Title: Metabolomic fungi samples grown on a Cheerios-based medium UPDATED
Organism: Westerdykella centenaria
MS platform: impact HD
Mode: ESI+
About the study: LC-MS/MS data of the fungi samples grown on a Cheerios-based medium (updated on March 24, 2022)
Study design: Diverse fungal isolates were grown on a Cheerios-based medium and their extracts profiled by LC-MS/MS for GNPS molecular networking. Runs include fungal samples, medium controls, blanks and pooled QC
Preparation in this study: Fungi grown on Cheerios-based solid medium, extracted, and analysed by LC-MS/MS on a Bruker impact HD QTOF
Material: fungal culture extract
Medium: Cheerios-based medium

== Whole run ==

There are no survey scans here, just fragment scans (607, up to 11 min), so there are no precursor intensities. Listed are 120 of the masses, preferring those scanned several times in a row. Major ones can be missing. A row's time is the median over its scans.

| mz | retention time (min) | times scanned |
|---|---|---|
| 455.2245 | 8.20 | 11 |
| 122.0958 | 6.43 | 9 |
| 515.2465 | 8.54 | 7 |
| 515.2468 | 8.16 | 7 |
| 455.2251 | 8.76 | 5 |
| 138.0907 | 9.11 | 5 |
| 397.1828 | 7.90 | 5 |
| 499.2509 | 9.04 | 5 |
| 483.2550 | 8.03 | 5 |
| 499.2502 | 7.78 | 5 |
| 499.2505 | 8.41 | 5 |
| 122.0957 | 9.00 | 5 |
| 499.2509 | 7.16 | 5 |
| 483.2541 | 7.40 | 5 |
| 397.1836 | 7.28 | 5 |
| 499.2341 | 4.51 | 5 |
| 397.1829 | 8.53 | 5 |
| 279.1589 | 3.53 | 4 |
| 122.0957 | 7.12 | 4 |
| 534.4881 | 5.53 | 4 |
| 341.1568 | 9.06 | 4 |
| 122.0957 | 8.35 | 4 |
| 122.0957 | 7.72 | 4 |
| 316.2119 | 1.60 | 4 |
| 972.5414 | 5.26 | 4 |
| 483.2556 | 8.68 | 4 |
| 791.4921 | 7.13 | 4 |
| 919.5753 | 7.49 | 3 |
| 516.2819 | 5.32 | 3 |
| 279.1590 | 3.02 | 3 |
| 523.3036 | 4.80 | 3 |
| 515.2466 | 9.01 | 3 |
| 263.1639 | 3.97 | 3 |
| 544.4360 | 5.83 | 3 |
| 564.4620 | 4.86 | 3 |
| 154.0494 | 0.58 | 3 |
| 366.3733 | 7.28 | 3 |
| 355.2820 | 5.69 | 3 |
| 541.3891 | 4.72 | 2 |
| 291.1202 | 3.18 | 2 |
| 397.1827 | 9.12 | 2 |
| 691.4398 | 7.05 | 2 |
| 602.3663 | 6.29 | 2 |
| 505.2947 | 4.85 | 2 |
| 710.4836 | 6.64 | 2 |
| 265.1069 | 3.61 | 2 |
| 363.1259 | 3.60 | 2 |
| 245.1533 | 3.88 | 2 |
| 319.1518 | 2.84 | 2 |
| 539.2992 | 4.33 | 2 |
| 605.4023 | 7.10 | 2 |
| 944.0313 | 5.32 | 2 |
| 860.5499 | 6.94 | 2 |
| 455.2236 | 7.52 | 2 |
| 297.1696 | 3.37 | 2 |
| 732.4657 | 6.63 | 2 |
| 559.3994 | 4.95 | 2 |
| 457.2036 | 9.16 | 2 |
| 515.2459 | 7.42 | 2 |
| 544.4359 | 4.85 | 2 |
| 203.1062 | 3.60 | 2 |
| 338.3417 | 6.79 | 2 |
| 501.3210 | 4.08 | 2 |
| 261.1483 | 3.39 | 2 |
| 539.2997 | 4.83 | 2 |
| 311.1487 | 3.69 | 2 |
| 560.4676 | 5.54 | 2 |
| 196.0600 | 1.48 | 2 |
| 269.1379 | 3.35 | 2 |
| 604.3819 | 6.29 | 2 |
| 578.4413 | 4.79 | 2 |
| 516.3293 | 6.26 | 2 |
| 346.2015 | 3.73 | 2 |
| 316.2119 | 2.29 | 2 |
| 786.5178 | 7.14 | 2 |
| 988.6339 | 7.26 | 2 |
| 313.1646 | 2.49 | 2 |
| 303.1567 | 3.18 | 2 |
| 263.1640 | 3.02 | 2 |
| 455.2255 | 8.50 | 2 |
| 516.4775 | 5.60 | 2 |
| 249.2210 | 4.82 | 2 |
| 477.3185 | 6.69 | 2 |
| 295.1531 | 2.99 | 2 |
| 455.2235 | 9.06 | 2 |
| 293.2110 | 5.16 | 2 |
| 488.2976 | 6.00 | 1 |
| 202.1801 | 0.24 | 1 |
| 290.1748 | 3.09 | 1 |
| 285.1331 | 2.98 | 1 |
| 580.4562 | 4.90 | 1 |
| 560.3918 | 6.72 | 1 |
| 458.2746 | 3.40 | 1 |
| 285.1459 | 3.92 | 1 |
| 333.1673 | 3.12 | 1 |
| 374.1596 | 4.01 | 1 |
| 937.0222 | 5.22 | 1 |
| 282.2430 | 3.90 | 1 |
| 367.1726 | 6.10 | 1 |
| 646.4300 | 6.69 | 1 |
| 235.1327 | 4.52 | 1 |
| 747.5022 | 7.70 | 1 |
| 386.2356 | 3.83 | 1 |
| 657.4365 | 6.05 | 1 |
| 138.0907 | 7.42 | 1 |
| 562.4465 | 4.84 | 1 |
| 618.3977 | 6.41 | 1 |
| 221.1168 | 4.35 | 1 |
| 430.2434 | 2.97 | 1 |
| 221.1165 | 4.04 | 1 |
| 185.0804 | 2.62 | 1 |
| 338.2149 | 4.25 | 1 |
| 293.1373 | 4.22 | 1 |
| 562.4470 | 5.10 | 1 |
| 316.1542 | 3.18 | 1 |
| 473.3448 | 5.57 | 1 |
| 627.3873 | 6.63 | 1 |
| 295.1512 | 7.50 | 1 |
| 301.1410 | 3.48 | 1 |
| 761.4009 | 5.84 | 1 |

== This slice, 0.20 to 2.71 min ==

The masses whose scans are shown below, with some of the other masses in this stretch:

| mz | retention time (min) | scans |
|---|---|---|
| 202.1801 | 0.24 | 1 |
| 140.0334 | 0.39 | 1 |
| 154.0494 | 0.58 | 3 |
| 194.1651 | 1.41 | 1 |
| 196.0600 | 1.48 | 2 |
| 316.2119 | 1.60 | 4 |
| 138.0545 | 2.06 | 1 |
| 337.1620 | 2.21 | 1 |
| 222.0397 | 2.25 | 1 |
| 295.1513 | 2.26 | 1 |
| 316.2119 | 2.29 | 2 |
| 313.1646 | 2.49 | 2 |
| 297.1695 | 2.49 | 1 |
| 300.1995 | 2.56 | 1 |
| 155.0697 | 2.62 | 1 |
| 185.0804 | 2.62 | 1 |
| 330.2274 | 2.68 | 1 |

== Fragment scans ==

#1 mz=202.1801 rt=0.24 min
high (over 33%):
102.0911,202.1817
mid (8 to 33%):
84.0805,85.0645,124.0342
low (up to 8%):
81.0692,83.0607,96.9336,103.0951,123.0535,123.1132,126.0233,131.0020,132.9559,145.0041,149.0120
Ion C11H24NO2+, likely [M+H]+ of C11H23NO2; structure open. This scan alone may not settle the call. (p = 0.86).
Fragment ions:
  81.0692 = C6H9+
  84.0805 = C5H10N+
  85.0645 = C5H9O+
  102.0911 = C5H12NO+
  202.1817 = precursor
Structure candidates for C11H23NO2 [M+H]+, most likely first:
  4-Hydroxy-1-(2-hydroxyethyl)-2,2,6,6-tetramethylpiperidine, CC1(C)CC(O)CC(C)(C)N1CCO 39%
  something else 61%

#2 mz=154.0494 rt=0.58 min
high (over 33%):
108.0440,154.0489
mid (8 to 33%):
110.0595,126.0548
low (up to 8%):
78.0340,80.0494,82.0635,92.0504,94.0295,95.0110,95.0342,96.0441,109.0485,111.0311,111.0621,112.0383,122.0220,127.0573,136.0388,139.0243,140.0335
Ion C7H8NO3+, likely [M+H]+ of C7H7NO3; structure open. (p = 0.99). Likely class: Pyridines and derivatives.
Fragment ions:
  78.0340 = C5H4N+
  80.0494 = C5H6N+
  92.0504 = C6H6N+
  94.0295 = C5H4NO+
  96.0441 = C5H6NO+
  108.0440 = C6H6NO+
  110.0595 = C6H8NO+
  126.0548 = C6H8NO2+
  136.0388 = C7H6NO2+
  140.0335 = C6H6NO3+
  154.0489 = precursor
Structure candidates for C7H7NO3 [M+H]+, most likely first:
  1-Methyl-6-oxo-1,6-dihydropyridine-3-carboxylic acid, Cn1cc(C(=O)O)ccc1=O 19%
  something else 81%

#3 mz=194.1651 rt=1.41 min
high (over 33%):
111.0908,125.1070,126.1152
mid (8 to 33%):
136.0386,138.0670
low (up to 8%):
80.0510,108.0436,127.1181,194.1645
Ion formula C11H20N3+; adduct and structure open. (p = 0.99).
Fragment ions:
  111.0908 = C6H11N2+
  125.1070 = C7H13N2+
  194.1645 = precursor

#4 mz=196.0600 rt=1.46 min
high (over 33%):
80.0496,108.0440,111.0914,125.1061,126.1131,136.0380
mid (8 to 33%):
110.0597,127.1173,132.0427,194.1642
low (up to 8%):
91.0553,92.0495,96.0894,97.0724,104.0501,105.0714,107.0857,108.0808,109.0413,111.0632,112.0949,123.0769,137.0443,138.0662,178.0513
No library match. Ranked ion formulas (unconfirmed): C9H10NO4+, score 0.93. The first would be C9H9NO4 as [M+H]+. Under C9H10NO4+: assigned ions: 136.0380 C7H6NO2+, 110.0597 C6H8NO+, 108.0440 C6H6NO+, 104.0501 C7H6N+, 92.0495 C6H6N+, 80.0496 C5H6N+. Losses from the precursor: C2H4O2 to 136.0380, CH2O2 + H2O to 132.0427, C3H2O3 to 110.0597.

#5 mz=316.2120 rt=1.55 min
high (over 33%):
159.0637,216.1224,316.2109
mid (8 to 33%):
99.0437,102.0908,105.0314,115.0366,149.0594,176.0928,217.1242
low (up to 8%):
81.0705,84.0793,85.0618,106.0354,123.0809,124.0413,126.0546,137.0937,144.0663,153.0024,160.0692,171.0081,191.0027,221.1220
Ion C16H30NO5+, likely [M+H]+ of C16H29NO5; structure open. (p = 0.95).
Fragment ions:
  99.0437 = C5H7O2+
  102.0908 = C5H12NO+
  126.0546 = C6H8NO2+
  149.0594 = C9H9O2+
  159.0637 = C7H11O4+
  216.1224 = C10H18NO4+
  316.2109 = precursor
Structure candidates for C16H29NO5 [M+H]+, most likely first:
  COC(=O)CCC(=O)OCCN1C(C)(C)CC(O)CC1(C)C 62%
  C=C(CC(=O)OC)OOCCN1C(C)(C)CC(O)CC1(C)C 6%
  COC(=O)CCC(=O)OCCN1C(C)(C)CCC(O)C1(C)C 3%
  something else 29%

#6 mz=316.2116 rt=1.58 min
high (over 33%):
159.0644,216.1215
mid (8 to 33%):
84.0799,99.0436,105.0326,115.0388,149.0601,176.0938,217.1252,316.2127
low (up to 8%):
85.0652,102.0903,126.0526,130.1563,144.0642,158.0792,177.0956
Ion C16H30NO5+, likely [M+H]+ of C16H29NO5; structure open. (p = 0.96).
Fragment ions:
  84.0799 = C5H10N+
  85.0652 = C5H9O+
  99.0436 = C5H7O2+
  102.0903 = C5H12NO+
  105.0326 = C7H5O+
  115.0388 = C5H7O3+
  144.0642 = C6H10NO3+
  149.0601 = C9H9O2+
  159.0644 = C7H11O4+
  216.1215 = C10H18NO4+
  316.2127 = precursor
Structure candidates for C16H29NO5 [M+H]+, most likely first:
  COC(=O)CCC(=O)OCCN1C(C)(C)CC(O)CC1(C)C 62%
  C=C(CC(=O)OC)OOCCN1C(C)(C)CC(O)CC1(C)C 6%
  COC(=O)CCC(=O)OCCN1C(C)(C)CCC(O)C1(C)C 3%
  something else 29%

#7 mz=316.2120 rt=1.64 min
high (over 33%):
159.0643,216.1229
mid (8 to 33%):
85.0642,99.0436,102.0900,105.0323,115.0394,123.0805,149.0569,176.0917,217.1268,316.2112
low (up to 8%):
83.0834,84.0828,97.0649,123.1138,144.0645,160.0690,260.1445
Ion C16H30NO5+, likely [M+H]+ of C16H29NO5; structure open. (p = 0.97).
Fragment ions:
  85.0642 = C5H9O+
  97.0649 = C6H9O+
  99.0436 = C5H7O2+
  102.0900 = C5H12NO+
  105.0323 = C7H5O+
  115.0394 = C5H7O3+
  159.0643 = C7H11O4+
  176.0917 = C7H14NO4+
  216.1229 = C10H18NO4+
  316.2112 = precursor
Structure candidates for C16H29NO5 [M+H]+, most likely first:
  COC(=O)CCC(=O)OCCN1C(C)(C)CC(O)CC1(C)C 63%
  C=C(CC(=O)OC)OOCCN1C(C)(C)CC(O)CC1(C)C 6%
  COC(=O)CCC(=O)OCCN1C(C)(C)CCC(O)C1(C)C 3%
  something else 28%

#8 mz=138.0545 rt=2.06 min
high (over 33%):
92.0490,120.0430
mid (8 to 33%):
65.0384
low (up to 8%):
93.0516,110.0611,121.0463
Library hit: 2-Aminobenzoic acid; C7H7NO2; [M+H]+; Nc1ccccc1C(=O)O. Ambiguous: 2-Pyridylacetic acid (O=C(O)Cc1ccccn1) fits too.
Fragment ions:
  65.0384 = C5H5+
  92.0490 = C6H6N+
  120.0430 = C7H6NO+

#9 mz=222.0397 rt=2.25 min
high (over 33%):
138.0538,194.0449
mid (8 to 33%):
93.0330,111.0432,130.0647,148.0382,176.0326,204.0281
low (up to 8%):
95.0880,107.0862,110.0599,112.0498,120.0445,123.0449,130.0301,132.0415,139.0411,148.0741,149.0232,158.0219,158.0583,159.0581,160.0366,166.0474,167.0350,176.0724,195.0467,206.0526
Ion C10H8NO5+, likely [M+H]+ of C10H7NO5; structure open. (p = 0.96).
Fragment ions:
  93.0330 = C6H5O+
  120.0445 = C7H6NO+
  138.0538 = C7H8NO2+
  148.0382 = C8H6NO2+
  176.0326 = C9H6NO3+
  194.0449 = C9H8NO4+
  204.0281 = C10H6NO4+
Structure candidates for C10H7NO5 [M+H]+, most likely first:
  Pseudoverdin, O=CNc1cc2cc(O)c(O)cc2oc1=O 42%
  6-amino-5,7,8-trihydroxynaphthalene-1,4-dione, Nc1c(O)c(O)c2c(c1O)C(=O)C=CC2=O 13%
  2-amino-5,6,8-trihydroxynaphthalene-1,4-dione, NC1=CC(=O)c2c(O)c(O)cc(O)c2C1=O 4%
  something else 41%

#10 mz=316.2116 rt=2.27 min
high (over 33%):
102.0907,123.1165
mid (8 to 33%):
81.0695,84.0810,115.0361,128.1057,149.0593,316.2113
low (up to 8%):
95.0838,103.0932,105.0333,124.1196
Ion C16H30NO5+, likely [M+H]+ of C16H29NO5; structure open. (p = 0.89). Likely class: Fatty Acyls.
Fragment ions:
  81.0695 = C6H9+
  84.0810 = C5H10N+
  102.0907 = C5H12NO+
  105.0333 = C7H5O+
  123.1165 = C9H15+
  128.1057 = C7H14NO+
  149.0593 = C9H9O2+
  316.2113 = precursor
Structure candidates for C16H29NO5 [M+H]+, most likely first:
  COC(=O)CCC(=O)OCCN1C(C)(C)CC(O)CC1(C)C 11%
  CC1(C)CC(OC(=O)CCCC(=O)O)CC(C)(C)N1CCO (in silico) 3%
  COC(=O)CCC(=O)OC1CC(C)(C)N(CCO)C(C)(C)C1 (in silico) 3%
  something else 83%

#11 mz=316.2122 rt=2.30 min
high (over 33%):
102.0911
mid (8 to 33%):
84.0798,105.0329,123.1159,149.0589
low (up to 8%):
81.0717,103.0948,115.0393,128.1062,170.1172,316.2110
Ion C16H30NO5+, likely [M+H]+ of C16H29NO5; structure open. (p = 0.89). Likely class: Fatty Acyls.
Fragment ions:
  84.0798 = C5H10N+
  102.0911 = C5H12NO+
  105.0329 = C7H5O+
  115.0393 = C5H7O3+
  123.1159 = C9H15+
  128.1062 = C7H14NO+
  149.0589 = C9H9O2+
  316.2110 = precursor
Structure candidates for C16H29NO5 [M+H]+, most likely first:
  COC(=O)CCC(=O)OCCN1C(C)(C)CC(O)CC1(C)C 21%
  COC(=O)CCC(=O)OC1CC(C)(C)N(CCO)C(C)(C)C1 (in silico) 6%
  something else 73%

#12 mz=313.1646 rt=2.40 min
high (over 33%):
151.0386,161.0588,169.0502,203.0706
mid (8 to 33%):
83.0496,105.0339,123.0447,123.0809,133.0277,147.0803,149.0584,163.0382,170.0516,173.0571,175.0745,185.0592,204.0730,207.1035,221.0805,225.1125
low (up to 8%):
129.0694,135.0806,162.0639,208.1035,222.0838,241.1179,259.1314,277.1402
Best ion formula, uncertain: C16H25O6+. (p = 0.84).
Fragment ions:
  83.0496 = C5H7O+
  105.0339 = C7H5O+
  129.0694 = C10H9+
  133.0277 = C8H5O2+
  135.0806 = C9H11O+
  147.0803 = C10H11O+
  149.0584 = C9H9O2+
  151.0386 = C8H7O3+
  161.0588 = C10H9O2+
  163.0382 = C9H7O3+
  169.0502 = C8H9O4+
  225.1125 = C12H17O4+
  259.1314 = C16H19O3+

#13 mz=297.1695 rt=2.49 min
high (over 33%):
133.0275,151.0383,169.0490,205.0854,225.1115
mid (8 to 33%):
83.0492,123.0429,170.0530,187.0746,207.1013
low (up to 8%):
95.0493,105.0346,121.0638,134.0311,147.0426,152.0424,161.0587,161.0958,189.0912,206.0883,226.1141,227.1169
Best ion formula, uncertain: C16H25O5+. The call may need more than this one scan. (p = 0.65).
Fragment ions:
  83.0492 = C5H7O+
  95.0493 = C6H7O+
  133.0275 = C8H5O2+
  147.0426 = C9H7O2+
  151.0383 = C8H7O3+
  161.0958 = C11H13O+
  169.0490 = C8H9O4+
  207.1013 = C12H15O3+
  225.1115 = C12H17O4+

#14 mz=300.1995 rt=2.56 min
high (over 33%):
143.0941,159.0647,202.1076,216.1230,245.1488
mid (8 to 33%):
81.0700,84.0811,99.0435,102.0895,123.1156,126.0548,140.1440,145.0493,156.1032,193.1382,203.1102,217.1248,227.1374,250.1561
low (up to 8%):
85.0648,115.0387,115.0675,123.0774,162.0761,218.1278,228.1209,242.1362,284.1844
Best ion formula, uncertain: C12H30NO7+. The call may need more than this one scan. (p = 0.59).
Fragment ions:
  81.0700 = C6H9+
  85.0648 = C5H9O+
  99.0435 = C5H7O2+
  115.0387 = C5H7O3+
  123.1156 = C9H15+
  145.0493 = C6H9O4+
  159.0647 = C7H11O4+
  162.0761 = C6H12NO4+
  202.1076 = C9H16NO4+
  216.1230 = C10H18NO4+

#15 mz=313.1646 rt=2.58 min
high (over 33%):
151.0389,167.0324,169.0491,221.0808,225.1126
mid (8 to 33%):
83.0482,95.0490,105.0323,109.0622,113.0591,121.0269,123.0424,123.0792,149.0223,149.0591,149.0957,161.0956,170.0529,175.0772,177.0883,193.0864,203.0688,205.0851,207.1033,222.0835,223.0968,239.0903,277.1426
Ion C16H25O6+, likely [M+H]+ of C16H24O6; structure open. (p = 0.85).
Fragment ions:
  83.0482 = C5H7O+
  95.0490 = C6H7O+
  105.0323 = C7H5O+
  113.0591 = C6H9O2+
  121.0269 = C7H5O2+
  149.0223 = C8H5O3+
  149.0591 = C9H9O2+
  149.0957 = C10H13O+
  151.0389 = C8H7O3+
  161.0956 = C11H13O+
  167.0324 = C8H7O4+
  169.0491 = C8H9O4+
  193.0864 = C11H13O3+
  223.0968 = C12H15O4+
  225.1126 = C12H17O4+
  239.0903 = C12H15O5+
  277.1426 = C16H21O4+

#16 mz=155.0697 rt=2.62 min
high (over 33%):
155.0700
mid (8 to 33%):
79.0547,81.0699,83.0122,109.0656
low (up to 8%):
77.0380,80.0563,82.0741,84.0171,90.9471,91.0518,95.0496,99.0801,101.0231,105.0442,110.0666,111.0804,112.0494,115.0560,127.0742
Ion C8H11O3+, likely [M+H]+ of C8H10O3; structure open. (p = 0.98). Likely class: Pyrans.
Fragment ions:
  77.0380 = C6H5+
  79.0547 = C6H7+
  81.0699 = C6H9+
  83.0122 = C4H3O2+
  95.0496 = C6H7O+
  99.0801 = C6H11O+
  101.0231 = C4H5O3+
  109.0656 = C7H9O+
  111.0804 = C7H11O+
  127.0742 = C7H11O2+
  155.0700 = precursor

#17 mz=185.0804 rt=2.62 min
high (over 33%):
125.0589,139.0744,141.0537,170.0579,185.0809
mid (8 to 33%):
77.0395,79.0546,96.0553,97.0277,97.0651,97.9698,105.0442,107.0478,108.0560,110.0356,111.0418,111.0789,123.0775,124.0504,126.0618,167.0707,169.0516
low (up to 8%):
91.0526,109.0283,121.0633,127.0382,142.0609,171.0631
Ion C9H13O4+, likely [M+H]+ of C9H12O4; structure open. (p = 0.99).
Fragment ions:
  77.0395 = C6H5+
  79.0546 = C6H7+
  97.0277 = C5H5O2+
  97.0651 = C6H9O+
  107.0478 = C7H7O+
  108.0560 = C7H8O+•
  109.0283 = C6H5O2+
  110.0356 = C6H6O2+•
  124.0504 = C7H8O2+•
  125.0589 = C7H9O2+
  127.0382 = C6H7O3+
  139.0744 = C8H11O2+
  141.0537 = C7H9O3+
  167.0707 = C9H11O3+
  170.0579 = C8H10O4+•
  185.0809 = precursor
Structure candidates for C9H12O4 [M+H]+, most likely first:
  Pestalotiopyrone B, COc1cc(C(C)O)oc(=O)c1C 26%
  COc1cc(=O)oc(C(C)O)c1C (in silico) 6%
  something else 68%

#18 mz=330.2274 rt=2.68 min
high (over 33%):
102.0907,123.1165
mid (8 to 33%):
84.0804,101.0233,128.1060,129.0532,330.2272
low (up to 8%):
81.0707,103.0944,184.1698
Ion C17H32NO5+, likely [M+H]+ of C17H31NO5; structure open. (p = 0.89). Likely class: Fatty Acyls.
Fragment ions:
  81.0707 = C6H9+
  84.0804 = C5H10N+
  101.0233 = C4H5O3+
  102.0907 = C5H12NO+
  123.1165 = C9H15+
  128.1060 = C7H14NO+
  129.0532 = C6H9O3+
  184.1698 = C11H22NO+
  330.2272 = precursor
Structure candidates for C17H31NO5 [M+H]+, most likely first:
  CCOC(=O)CCC(=O)OC1CC(C)(C)N(CCO)C(C)(C)C1 (in silico) 20%
  CCOC(=O)CCC(=O)OC(C)N1C(C)(C)CC(O)CC1(C)C 3%
  something else 77%

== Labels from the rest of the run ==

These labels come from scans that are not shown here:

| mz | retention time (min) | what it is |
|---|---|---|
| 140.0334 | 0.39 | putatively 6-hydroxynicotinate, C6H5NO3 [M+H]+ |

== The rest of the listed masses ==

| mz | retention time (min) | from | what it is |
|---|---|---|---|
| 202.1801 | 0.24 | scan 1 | probably C11H23NO2 [M+H]+ |
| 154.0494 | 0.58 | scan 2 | probably C7H7NO3 [M+H]+ |
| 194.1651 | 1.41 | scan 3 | C11H20N3+ |
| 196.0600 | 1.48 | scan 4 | not assigned |
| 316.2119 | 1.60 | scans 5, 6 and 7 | probably C16H29NO5 [M+H]+ |
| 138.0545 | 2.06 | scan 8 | putatively 2-Aminobenzoic acid or an isomer, C7H7NO2 [M+H]+ |
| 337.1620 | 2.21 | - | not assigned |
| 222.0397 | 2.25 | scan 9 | probably C10H7NO5 [M+H]+ |
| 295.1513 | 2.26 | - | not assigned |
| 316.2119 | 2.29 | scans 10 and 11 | probably C16H29NO5 [M+H]+ |
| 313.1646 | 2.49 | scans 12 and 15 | probably C16H24O6 [M+H]+ |
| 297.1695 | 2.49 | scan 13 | tentatively C16H25O5+ |
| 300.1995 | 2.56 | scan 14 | tentatively C12H30NO7+ |
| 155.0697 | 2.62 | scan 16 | probably C8H10O3 [M+H]+ |
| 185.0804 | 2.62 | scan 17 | probably C9H12O4 [M+H]+ |
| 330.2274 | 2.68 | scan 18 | probably C17H31NO5 [M+H]+ |